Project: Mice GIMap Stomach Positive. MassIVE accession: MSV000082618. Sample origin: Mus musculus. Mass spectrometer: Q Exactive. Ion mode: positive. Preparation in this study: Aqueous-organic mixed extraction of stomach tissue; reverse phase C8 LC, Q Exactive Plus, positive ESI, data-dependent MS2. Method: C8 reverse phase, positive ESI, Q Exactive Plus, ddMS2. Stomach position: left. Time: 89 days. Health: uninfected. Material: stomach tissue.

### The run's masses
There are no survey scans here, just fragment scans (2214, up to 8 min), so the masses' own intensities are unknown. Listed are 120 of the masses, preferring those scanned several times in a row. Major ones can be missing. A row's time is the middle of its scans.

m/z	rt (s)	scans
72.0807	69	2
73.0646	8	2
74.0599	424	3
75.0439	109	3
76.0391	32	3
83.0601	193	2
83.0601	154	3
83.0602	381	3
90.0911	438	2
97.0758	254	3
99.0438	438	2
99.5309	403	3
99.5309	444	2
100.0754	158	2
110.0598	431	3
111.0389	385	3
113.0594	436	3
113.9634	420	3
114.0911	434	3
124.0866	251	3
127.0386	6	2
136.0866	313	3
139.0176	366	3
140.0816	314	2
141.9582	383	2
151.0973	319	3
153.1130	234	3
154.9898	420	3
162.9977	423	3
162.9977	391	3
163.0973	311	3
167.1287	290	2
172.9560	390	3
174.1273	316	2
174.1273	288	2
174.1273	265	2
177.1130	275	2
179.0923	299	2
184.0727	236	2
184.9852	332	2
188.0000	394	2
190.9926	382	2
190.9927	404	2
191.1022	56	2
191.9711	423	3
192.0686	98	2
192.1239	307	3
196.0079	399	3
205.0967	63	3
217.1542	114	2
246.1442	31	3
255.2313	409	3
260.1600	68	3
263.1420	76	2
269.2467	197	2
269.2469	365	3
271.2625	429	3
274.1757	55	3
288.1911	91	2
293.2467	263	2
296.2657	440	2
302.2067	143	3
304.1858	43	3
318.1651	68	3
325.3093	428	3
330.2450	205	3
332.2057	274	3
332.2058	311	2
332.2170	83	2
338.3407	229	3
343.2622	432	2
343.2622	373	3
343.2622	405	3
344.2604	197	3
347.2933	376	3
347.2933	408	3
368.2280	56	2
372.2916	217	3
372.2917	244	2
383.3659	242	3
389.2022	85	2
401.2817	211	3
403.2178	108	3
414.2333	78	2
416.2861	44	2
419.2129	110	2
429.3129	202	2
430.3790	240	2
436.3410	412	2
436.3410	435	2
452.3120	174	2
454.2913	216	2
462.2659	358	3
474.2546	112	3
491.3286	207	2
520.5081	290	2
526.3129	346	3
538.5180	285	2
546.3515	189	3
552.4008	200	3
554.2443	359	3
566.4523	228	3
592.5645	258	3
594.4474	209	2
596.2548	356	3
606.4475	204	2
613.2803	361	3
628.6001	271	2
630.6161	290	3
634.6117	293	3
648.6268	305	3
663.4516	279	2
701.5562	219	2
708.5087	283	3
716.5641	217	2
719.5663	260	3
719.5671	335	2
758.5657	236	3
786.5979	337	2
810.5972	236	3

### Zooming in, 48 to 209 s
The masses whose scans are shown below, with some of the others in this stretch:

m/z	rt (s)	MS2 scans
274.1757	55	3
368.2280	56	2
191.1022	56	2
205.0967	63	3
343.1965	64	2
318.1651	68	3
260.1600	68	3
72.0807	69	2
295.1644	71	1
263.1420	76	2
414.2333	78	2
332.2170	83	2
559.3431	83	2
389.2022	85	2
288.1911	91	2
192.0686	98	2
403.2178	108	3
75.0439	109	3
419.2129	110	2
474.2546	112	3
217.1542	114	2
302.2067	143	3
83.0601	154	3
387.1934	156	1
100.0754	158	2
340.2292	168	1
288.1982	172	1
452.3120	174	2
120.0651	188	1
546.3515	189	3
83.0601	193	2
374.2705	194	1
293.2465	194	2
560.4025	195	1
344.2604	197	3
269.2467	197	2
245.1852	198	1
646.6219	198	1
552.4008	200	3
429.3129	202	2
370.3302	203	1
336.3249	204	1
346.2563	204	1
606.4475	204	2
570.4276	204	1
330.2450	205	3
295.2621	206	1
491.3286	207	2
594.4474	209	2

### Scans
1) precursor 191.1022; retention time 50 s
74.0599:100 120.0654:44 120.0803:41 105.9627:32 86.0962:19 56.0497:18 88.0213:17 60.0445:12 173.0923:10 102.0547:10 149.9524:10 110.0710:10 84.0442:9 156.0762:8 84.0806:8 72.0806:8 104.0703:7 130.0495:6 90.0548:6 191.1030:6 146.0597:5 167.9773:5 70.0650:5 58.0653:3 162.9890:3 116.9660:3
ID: Ion C7H15N2O4+, likely [M+H]+ of C7H14N2O4; structure open.
Ranked candidates for C7H14N2O4 [M+H]+: alanyl-threonine, CC(N)C(=O)NC(C(=O)O)C(C)O, p=46%; H-thr-ala-oh, CC(NC(=O)C(N)C(C)O)C(=O)O, p=3%; not listed, p=51%
Fragment ions: 56.0497: C3H6N+; 60.0445: C2H6NO+; 70.0650: C4H8N+; 72.0806: C4H10N+; 74.0599: C3H8NO+; 84.0442: C4H6NO+; 84.0806: C5H10N+; 86.0962: C5H12N+; 90.0548: C3H8NO2+; 102.0547: C4H8NO2+; 104.0703: C4H10NO2+; 120.0654: C4H10NO3+; 130.0495: C5H8NO3+; 173.0923: C7H13N2O3+; 191.1030: C7H15N2O4+ precursor

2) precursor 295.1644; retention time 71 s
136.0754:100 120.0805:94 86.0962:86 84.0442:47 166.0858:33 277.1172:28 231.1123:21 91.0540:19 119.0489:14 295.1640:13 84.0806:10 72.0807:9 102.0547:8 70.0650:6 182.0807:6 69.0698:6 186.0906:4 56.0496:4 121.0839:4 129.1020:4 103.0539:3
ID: Formula C15H22N2O4, ion [M+H]+. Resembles H-Tyr-Leu-OH (C(=O)(O)C(CC(C)C)NC(=O)C(N)Cc1ccc(O)cc1) but not peak for peak; possibly an isomer.
Fragment ions: 70.0650: C4H8N+; 72.0807: C4H10N+; 84.0442: C4H6NO+; 84.0806: C5H10N+; 86.0962: C5H12N+; 91.0540: C7H7+; 119.0489: C8H7O+; 120.0805: C8H10N+; 129.1020: C6H13N2O+; 136.0754: C8H10NO+; 166.0858: C9H12NO2+; 295.1640: C15H23N2O4+ precursor

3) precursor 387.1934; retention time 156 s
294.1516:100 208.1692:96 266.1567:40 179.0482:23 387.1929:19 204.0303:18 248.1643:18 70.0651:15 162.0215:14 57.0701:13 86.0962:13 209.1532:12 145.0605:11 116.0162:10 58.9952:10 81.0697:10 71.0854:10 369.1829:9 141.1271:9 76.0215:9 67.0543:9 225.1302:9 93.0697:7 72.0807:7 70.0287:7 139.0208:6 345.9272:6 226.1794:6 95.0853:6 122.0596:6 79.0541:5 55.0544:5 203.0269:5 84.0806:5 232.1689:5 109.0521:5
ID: Tentative composition C18H31N2O5S+.
Fragment ions: 55.0544: C4H7+; 57.0701: C4H9+; 58.9952: C2H3S+; 67.0543: C5H7+; 70.0287: C3H4NO+; 70.0651: C4H8N+; 71.0854: C5H11+; 72.0807: C4H10N+; 76.0215: C2H6NS+; 79.0541: C6H7+; 81.0697: C6H9+; 84.0806: C5H10N+; 86.0962: C5H12N+; 93.0697: C7H9+; 95.0853: C7H11+; 116.0162: C4H6NOS+; 122.0596: C7H8NO+; 139.0208: C7H7OS+; 141.1271: C9H17O+; 145.0605: C5H9N2O3+; 162.0215: C5H8NO3S+; 203.0269: C10H7N2OS+; 208.1692: C13H22NO+; 209.1532: C13H21O2+; 225.1302: C13H21OS+; 226.1794: C13H24NO2+; 232.1689: C15H22NO+; 248.1643: C15H22NO2+; 266.1567: C15H24NOS+; 294.1516: C16H24NO2S+; 369.1829: C18H29N2O4S+; 387.1929: C18H31N2O5S+ precursor

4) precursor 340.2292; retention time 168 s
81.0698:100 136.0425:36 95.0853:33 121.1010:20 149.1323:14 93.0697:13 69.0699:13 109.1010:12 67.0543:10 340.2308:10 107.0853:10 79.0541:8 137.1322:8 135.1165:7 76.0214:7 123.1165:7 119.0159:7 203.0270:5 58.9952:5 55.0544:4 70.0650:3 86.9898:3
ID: Likely S-[(2E,6E)-farnesyl]-cysteine methyl ester, COC(=O)C(N)CSCC=C(C)CCC=C(C)CCC=C(C)C (C19H33NO2S, [M+H]+). Class: Prenol lipids.
Ranked candidates for C19H33NO2S [M+H]+: S-[(2E,6E)-farnesyl]-cysteine methyl ester, COC(=O)C(N)CSCC=C(C)CCC=C(C)CCC=C(C)C, p=76%; not listed, p=24%
Fragment ions: 58.9952: C2H3S+; 67.0543: C5H7+; 69.0699: C5H9+ (*CC=C(C)C); 76.0214: C2H6NS+; 79.0541: C6H7+; 81.0698: C6H9+; 93.0697: C7H9+; 95.0853: C7H11+; 107.0853: C8H11+; 109.1010: C8H13+; 119.0159: C4H7O2S+; 121.1010: C9H13+; 123.1165: C9H15+ (*C=C(C)CCC=C(C)C); 135.1165: C10H15+; 136.0425: C4H10NO2S+ (*SCC(N)C(=O)OC); 137.1322: C10H17+ (*CC=C(C)CCC=C(C)C); 149.1323: C11H17+; 340.2308: C19H34NO2S+ precursor

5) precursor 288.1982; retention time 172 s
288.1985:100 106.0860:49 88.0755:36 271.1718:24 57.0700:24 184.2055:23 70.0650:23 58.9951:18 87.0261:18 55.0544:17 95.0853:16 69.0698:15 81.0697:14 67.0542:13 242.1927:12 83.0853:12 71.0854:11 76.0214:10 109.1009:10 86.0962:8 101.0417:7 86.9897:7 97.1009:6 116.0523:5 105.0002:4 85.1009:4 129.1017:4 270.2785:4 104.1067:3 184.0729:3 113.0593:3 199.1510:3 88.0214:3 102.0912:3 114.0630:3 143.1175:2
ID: [M+H]+ of C15H29NO2S; a weak lead is 2-undecyl-1,3-thiazolidine-4-carboxylic Acid, CCCCCCCCCCCC1NC(C(=O)O)CS1 or something close to it.
Fragment ions: 55.0544: C4H7+; 57.0700: C4H9+; 58.9951: C2H3S+; 67.0542: C5H7+; 69.0698: C5H9+; 70.0650: C4H8N+; 71.0854: C5H11+; 76.0214: C2H6NS+; 81.0697: C6H9+; 83.0853: C6H11+; 85.1009: C6H13+; 86.0962: C5H12N+; 86.9897: C3H3OS+; 87.0261: C4H7S+; 88.0214: C3H6NS+; 88.0755: C4H10NO+; 95.0853: C7H11+; 97.1009: C7H13+; 101.0417: C5H9S+; 102.0912: C5H12NO+; 104.1067: C5H14NO+; 105.0002: C3H5O2S+; 106.0860: C4H12NO2+; 109.1009: C8H13+; 113.0593: C6H9O2+; 116.0523: C5H10NS+; 184.2055: C12H26N+; 199.1510: C12H23S+; 242.1927: C14H28NS+; 271.1718: C15H27O2S+; 288.1985: C15H30NO2S+ precursor

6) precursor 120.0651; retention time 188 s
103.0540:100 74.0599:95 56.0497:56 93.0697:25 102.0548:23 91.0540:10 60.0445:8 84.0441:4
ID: Ion C4H10NO3+, likely [M+H]+ of C4H9NO3; structure open.
Ranked candidates for C4H9NO3 [M+H]+: threonine, CC(O)C(N)C(=O)O, p=47%; O=C(O)CNCCO, p=7%; not listed, p=46%
Fragment ions: 56.0497: C3H6N+; 60.0445: C2H6NO+; 74.0599: C3H8NO+; 102.0548: C4H8NO2+

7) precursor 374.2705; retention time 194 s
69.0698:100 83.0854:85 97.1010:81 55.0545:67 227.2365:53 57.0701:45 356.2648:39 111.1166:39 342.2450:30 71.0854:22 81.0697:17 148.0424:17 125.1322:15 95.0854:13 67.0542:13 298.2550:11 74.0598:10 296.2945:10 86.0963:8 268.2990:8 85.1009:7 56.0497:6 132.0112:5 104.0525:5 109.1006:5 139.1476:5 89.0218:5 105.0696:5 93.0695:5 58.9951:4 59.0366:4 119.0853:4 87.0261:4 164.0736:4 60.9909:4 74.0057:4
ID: Precursor loses CH4O to 342.2450. Low-mass fragments fit 125.1322 C9H17+, 111.1166 C8H15+, 109.1006 C8H13+, 97.1010 C7H13+, 95.0854 C7H11+, 86.0963 C5H12N+, 85.1009 C6H13+, 83.0854 C6H11+, 81.0697 C6H9+, 74.0598 C3H8NO+, 71.0854 C5H11+, 69.0698 C5H9+, 67.0542 C5H7+, 57.0701 C4H9+, 56.0497 C3H6N+, 55.0545 C4H7+. Candidate ion formulas, none certain: C20H40NO3S+ 0.44. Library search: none.

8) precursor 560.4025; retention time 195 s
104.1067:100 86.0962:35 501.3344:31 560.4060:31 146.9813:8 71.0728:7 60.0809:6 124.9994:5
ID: Probably LPC O-20:0, C28H60NO6P, as [M+Na]+.
Fragment ions: 60.0809: C3H10N+; 86.0962: C5H12N+; 104.1067: C5H14NO+; 146.9813: C2H5NaO4P+; 560.4060: C28H60NNaO6P+ precursor

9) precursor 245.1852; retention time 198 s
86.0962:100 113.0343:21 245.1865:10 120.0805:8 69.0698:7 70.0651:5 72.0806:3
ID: [M+H]+ of C12H24N2O3; probably H-Leu-Ile-OH, CCC(C)C(NC(=O)C(N)CC(C)C)C(=O)O or a near isomer.
Ranked candidates for C12H24N2O3 [M+H]+: H-Leu-Ile-OH, CCC(C)C(NC(=O)C(N)CC(C)C)C(=O)O, p=8%; Leucylleucine, CC(C)CC(N)C(=O)NC(CC(C)C)C(=O)O, p=5%; H-Ile-Leu-OH, CCC(C)C(N)C(=O)NC(CC(C)C)C(=O)O, p=5%; Isoleucylisoleucine, CCC(C)C(N)C(=O)NC(C(=O)O)C(C)CC, p=4%; not listed, p=78%
Fragment ions: 69.0698: C5H9+; 70.0651: C4H8N+; 86.0962: C5H12N+; 113.0343: C4H5N2O2+; 120.0805: C8H10N+; 245.1865: C12H25N2O3+ precursor

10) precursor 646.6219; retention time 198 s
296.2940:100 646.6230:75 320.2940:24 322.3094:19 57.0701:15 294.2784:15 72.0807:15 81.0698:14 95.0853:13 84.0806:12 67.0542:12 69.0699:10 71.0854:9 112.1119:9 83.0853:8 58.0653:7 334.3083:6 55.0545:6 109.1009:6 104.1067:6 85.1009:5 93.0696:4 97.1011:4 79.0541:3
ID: Low-mass fragments fit 112.1119 C7H14N+, 109.1009 C8H13+, 104.1067 C5H14NO+, 95.0853 C7H11+, 85.1009 C6H13+, 84.0806 C5H10N+, 83.0853 C6H11+, 81.0698 C6H9+, 72.0807 C4H10N+, 71.0854 C5H11+, 69.0699 C5H9+, 67.0542 C5H7+, 58.0653 C3H8N+, 57.0701 C4H9+, 55.0545 C4H7+. Candidate ion formulas, none certain: C41H80N3O2+ 0.34. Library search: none.

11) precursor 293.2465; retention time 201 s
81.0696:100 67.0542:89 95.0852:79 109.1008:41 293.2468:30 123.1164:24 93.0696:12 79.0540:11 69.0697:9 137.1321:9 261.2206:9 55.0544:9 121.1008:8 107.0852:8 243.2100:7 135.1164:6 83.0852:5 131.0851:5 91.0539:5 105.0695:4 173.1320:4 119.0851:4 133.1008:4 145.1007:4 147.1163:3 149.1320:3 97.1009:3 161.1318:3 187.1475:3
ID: Tentatively the lipid FA 18:3 methyl ester (C19H32O2, [M+H]+).
Fragment ions: 55.0544: C4H7+; 67.0542: C5H7+; 69.0697: C5H9+; 79.0540: C6H7+; 81.0696: C6H9+; 83.0852: C6H11+; 91.0539: C7H7+; 93.0696: C7H9+; 95.0852: C7H11+; 105.0695: C8H9+; 107.0852: C8H11+; 109.1008: C8H13+; 121.1008: C9H13+; 123.1164: C9H15+; 131.0851: C10H11+; 135.1164: C10H15+; 137.1321: C10H17+; 243.2100: C18H27+; 261.2206: C18H29O+; 293.2468: C19H33O2+ precursor

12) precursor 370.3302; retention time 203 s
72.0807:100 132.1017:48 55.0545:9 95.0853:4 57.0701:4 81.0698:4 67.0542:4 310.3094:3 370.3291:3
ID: [M+H]+ of C22H43NO3; a weak lead is 2-(heptadecanoylamino)pentanoic acid, CCCCCCCCCCCCCCCCC(=O)NC(CCC)C(=O)O or something close to it.
Ranked candidates for C22H43NO3 [M+H]+: 2-(heptadecanoylamino)pentanoic acid, CCCCCCCCCCCCCCCCC(=O)NC(CCC)C(=O)O, p=11%; not listed, p=89%
Fragment ions: 55.0545: C4H7+; 57.0701: C4H9+; 72.0807: C4H10N+; 81.0698: C6H9+; 95.0853: C7H11+; 132.1017: C6H14NO2+; 370.3291: C22H44NO3+ precursor

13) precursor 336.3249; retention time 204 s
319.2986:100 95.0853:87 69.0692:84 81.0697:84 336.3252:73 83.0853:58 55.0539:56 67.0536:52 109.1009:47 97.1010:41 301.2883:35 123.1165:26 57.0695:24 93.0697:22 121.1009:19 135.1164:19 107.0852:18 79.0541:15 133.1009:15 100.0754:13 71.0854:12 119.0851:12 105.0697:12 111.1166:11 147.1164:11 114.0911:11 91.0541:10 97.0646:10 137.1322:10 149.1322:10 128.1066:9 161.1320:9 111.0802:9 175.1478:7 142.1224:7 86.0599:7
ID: Tentatively the lipid FA 22:2 amide (C22H41NO, [M+H]+).
Fragment ions: 55.0539: C4H7+; 57.0695: C4H9+; 67.0536: C5H7+; 69.0692: C5H9+; 71.0854: C5H11+; 79.0541: C6H7+; 81.0697: C6H9+; 83.0853: C6H11+; 86.0599: C4H8NO+; 91.0541: C7H7+; 93.0697: C7H9+; 95.0853: C7H11+; 97.0646: C6H9O+; 97.1010: C7H13+; 100.0754: C5H10NO+; 105.0697: C8H9+; 107.0852: C8H11+; 109.1009: C8H13+; 111.0802: C7H11O+; 111.1166: C8H15+; 114.0911: C6H12NO+; 119.0851: C9H11+; 121.1009: C9H13+; 123.1165: C9H15+; 128.1066: C7H14NO+; 133.1009: C10H13+; 135.1164: C10H15+; 137.1322: C10H17+; 142.1224: C8H16NO+; 147.1164: C11H15+; 149.1322: C11H17+; 161.1320: C12H17+; 175.1478: C13H19+; 301.2883: C22H37+; 319.2986: C22H39O+; 336.3252: C22H42NO+ precursor

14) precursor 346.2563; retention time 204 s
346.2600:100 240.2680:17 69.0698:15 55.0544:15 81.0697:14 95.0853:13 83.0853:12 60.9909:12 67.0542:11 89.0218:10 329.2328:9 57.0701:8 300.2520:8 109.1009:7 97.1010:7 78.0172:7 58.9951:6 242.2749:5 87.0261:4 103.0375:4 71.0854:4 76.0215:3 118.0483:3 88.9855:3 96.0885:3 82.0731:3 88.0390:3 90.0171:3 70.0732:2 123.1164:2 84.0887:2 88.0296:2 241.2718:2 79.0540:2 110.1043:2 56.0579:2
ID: Precursor loses CH2O2 to 300.2520. Low-mass fragments fit 123.1164 C9H15+, 109.1009 C8H13+, 97.1010 C7H13+, 95.0853 C7H11+, 88.0390 C3H6NO2+, 83.0853 C6H11+, 81.0697 C6H9+, 79.0540 C6H7+, 71.0854 C5H11+, 69.0698 C5H9+, 67.0542 C5H7+, 57.0701 C4H9+, 55.0544 C4H7+. Formula: undetermined. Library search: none.

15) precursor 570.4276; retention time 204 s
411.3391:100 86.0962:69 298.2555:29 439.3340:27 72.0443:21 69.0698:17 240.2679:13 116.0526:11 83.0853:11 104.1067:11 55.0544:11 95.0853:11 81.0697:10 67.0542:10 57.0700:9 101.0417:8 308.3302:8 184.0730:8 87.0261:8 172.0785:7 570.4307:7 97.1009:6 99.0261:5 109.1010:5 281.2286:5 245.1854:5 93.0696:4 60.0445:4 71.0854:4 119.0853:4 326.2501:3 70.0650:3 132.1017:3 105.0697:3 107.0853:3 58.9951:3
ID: Low-mass fragments fit 109.1010 C8H13+, 104.1067 C5H14NO+, 97.1009 C7H13+, 95.0853 C7H11+, 86.0962 C5H12N+, 83.0853 C6H11+, 81.0697 C6H9+, 72.0443 C3H6NO+, 69.0698 C5H9+, 67.0542 C5H7+, 57.0700 C4H9+, 55.0544 C4H7+. Formula: undetermined. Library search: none.

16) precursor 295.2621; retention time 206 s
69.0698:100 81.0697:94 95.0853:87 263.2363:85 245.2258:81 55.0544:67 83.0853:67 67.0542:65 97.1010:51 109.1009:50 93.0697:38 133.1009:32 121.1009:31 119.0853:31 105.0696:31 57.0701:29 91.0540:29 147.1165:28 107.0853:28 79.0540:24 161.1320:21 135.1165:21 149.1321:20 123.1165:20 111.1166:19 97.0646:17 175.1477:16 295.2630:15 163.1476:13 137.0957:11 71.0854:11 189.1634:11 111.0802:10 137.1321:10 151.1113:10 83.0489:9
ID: Tentatively the lipid FA 18:1;O methyl ester (C19H36O3, [M+H-H2O]+).
Fragment ions: 55.0544: C4H7+; 57.0701: C4H9+; 67.0542: C5H7+; 69.0698: C5H9+; 71.0854: C5H11+; 79.0540: C6H7+; 81.0697: C6H9+; 83.0489: C5H7O+; 83.0853: C6H11+; 91.0540: C7H7+; 93.0697: C7H9+; 95.0853: C7H11+; 97.0646: C6H9O+; 97.1010: C7H13+; 105.0696: C8H9+; 107.0853: C8H11+; 109.1009: C8H13+; 111.0802: C7H11O+; 111.1166: C8H15+; 119.0853: C9H11+; 121.1009: C9H13+; 123.1165: C9H15+; 133.1009: C10H13+; 135.1165: C10H15+; 137.0957: C9H13O+; 137.1321: C10H17+; 147.1165: C11H15+; 149.1321: C11H17+; 151.1113: C10H15O+; 161.1320: C12H17+; 163.1476: C12H19+; 245.2258: C18H29+; 263.2363: C18H31O+; 295.2630: C19H35O2+ precursor

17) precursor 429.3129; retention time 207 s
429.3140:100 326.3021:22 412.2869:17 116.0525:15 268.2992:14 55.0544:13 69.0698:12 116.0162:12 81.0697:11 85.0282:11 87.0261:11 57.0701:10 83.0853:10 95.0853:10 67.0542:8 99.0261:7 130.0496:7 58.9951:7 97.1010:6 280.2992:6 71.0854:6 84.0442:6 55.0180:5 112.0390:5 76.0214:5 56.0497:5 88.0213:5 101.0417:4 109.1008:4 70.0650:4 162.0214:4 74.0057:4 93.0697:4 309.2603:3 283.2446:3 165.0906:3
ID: Ion C23H45N2O3S+, likely [M+H]+ of C23H44N2O3S; structure open.
Ranked candidates for C23H44N2O3S [M+H]+: CCCCCCCCCCCCCCCCCC1NC(C(=O)NCC(=O)O)CS1 (in silico), p=17%; not listed, p=83%
Fragment ions: 55.0180: C3H3O+; 55.0544: C4H7+; 56.0497: C3H6N+; 57.0701: C4H9+; 58.9951: C2H3S+; 67.0542: C5H7+; 69.0698: C5H9+; 70.0650: C4H8N+; 71.0854: C5H11+; 74.0057: C2H4NS+; 76.0214: C2H6NS+; 81.0697: C6H9+; 83.0853: C6H11+; 84.0442: C4H6NO+; 85.0282: C4H5O2+; 87.0261: C4H7S+; 88.0213: C3H6NS+; 93.0697: C7H9+; 95.0853: C7H11+; 97.1010: C7H13+; 99.0261: C5H7S+; 101.0417: C5H9S+; 109.1008: C8H13+; 112.0390: C5H6NO2+; 116.0162: C4H6NOS+; 116.0525: C5H10NS+; 130.0496: C5H8NO3+; 162.0214: C5H8NO3S+; 165.0906: C10H13O2+; 268.2992: C18H38N+; 280.2992: C19H38N+; 283.2446: C18H35S+; 309.2603: C20H37S+; 412.2869: C23H42NO3S+; 429.3140: C23H45N2O3S+ precursor

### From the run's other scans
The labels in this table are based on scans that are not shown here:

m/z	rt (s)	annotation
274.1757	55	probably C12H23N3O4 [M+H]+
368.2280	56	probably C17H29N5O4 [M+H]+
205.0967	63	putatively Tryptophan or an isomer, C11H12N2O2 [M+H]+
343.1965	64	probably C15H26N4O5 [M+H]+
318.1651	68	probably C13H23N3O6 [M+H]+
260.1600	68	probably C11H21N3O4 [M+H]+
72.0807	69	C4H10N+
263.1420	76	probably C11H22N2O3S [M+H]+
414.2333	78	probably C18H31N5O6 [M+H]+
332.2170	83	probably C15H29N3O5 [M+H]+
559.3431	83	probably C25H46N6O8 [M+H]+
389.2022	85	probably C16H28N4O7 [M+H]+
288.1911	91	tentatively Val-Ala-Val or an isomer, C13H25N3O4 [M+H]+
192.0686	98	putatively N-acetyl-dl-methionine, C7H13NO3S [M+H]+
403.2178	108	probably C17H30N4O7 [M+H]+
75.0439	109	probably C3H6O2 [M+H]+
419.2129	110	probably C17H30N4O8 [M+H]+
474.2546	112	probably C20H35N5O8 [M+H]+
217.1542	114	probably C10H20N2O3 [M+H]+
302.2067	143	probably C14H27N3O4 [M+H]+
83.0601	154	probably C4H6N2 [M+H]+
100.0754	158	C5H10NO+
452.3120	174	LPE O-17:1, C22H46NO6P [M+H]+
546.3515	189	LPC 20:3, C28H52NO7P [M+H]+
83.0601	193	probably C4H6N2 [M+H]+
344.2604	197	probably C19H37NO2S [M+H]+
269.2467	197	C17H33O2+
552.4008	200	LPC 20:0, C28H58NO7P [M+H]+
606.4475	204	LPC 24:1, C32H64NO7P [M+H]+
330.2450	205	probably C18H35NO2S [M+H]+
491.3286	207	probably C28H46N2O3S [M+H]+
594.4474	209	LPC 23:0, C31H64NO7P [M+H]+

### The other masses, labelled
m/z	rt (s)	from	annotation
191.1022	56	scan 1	probably C7H14N2O4 [M+H]+
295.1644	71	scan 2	tentatively H-Tyr-Leu-OH or an isomer, C15H22N2O4 [M+H]+
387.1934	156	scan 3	tentatively C18H31N2O5S+
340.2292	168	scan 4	likely S-[(2E,6E)-farnesyl]-cysteine methyl ester, C19H33NO2S [M+H]+
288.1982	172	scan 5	tentatively 2-undecyl-1,3-thiazolidine-4-carboxylic Acid or an isomer, C15H29NO2S [M+H]+
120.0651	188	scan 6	probably C4H9NO3 [M+H]+
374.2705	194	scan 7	unknown
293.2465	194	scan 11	tentatively FA 18:3 methyl ester, C19H32O2 [M+H]+
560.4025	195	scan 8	likely LPC O-20:0, C28H60NO6P [M+Na]+
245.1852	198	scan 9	likely H-Leu-Ile-OH or an isomer, C12H24N2O3 [M+H]+
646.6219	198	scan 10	unknown
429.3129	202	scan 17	probably C23H44N2O3S [M+H]+
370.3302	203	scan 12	tentatively 2-(heptadecanoylamino)pentanoic acid or an isomer, C22H43NO3 [M+H]+
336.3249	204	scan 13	tentatively FA 22:2 amide, C22H41NO [M+H]+, usually a lab contaminant
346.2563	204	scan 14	unknown
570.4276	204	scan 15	unknown
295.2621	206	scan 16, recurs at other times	tentatively FA 18:1;O methyl ester, C19H36O3 [M+H-H2O]+ (perhaps background, or a peak's tail)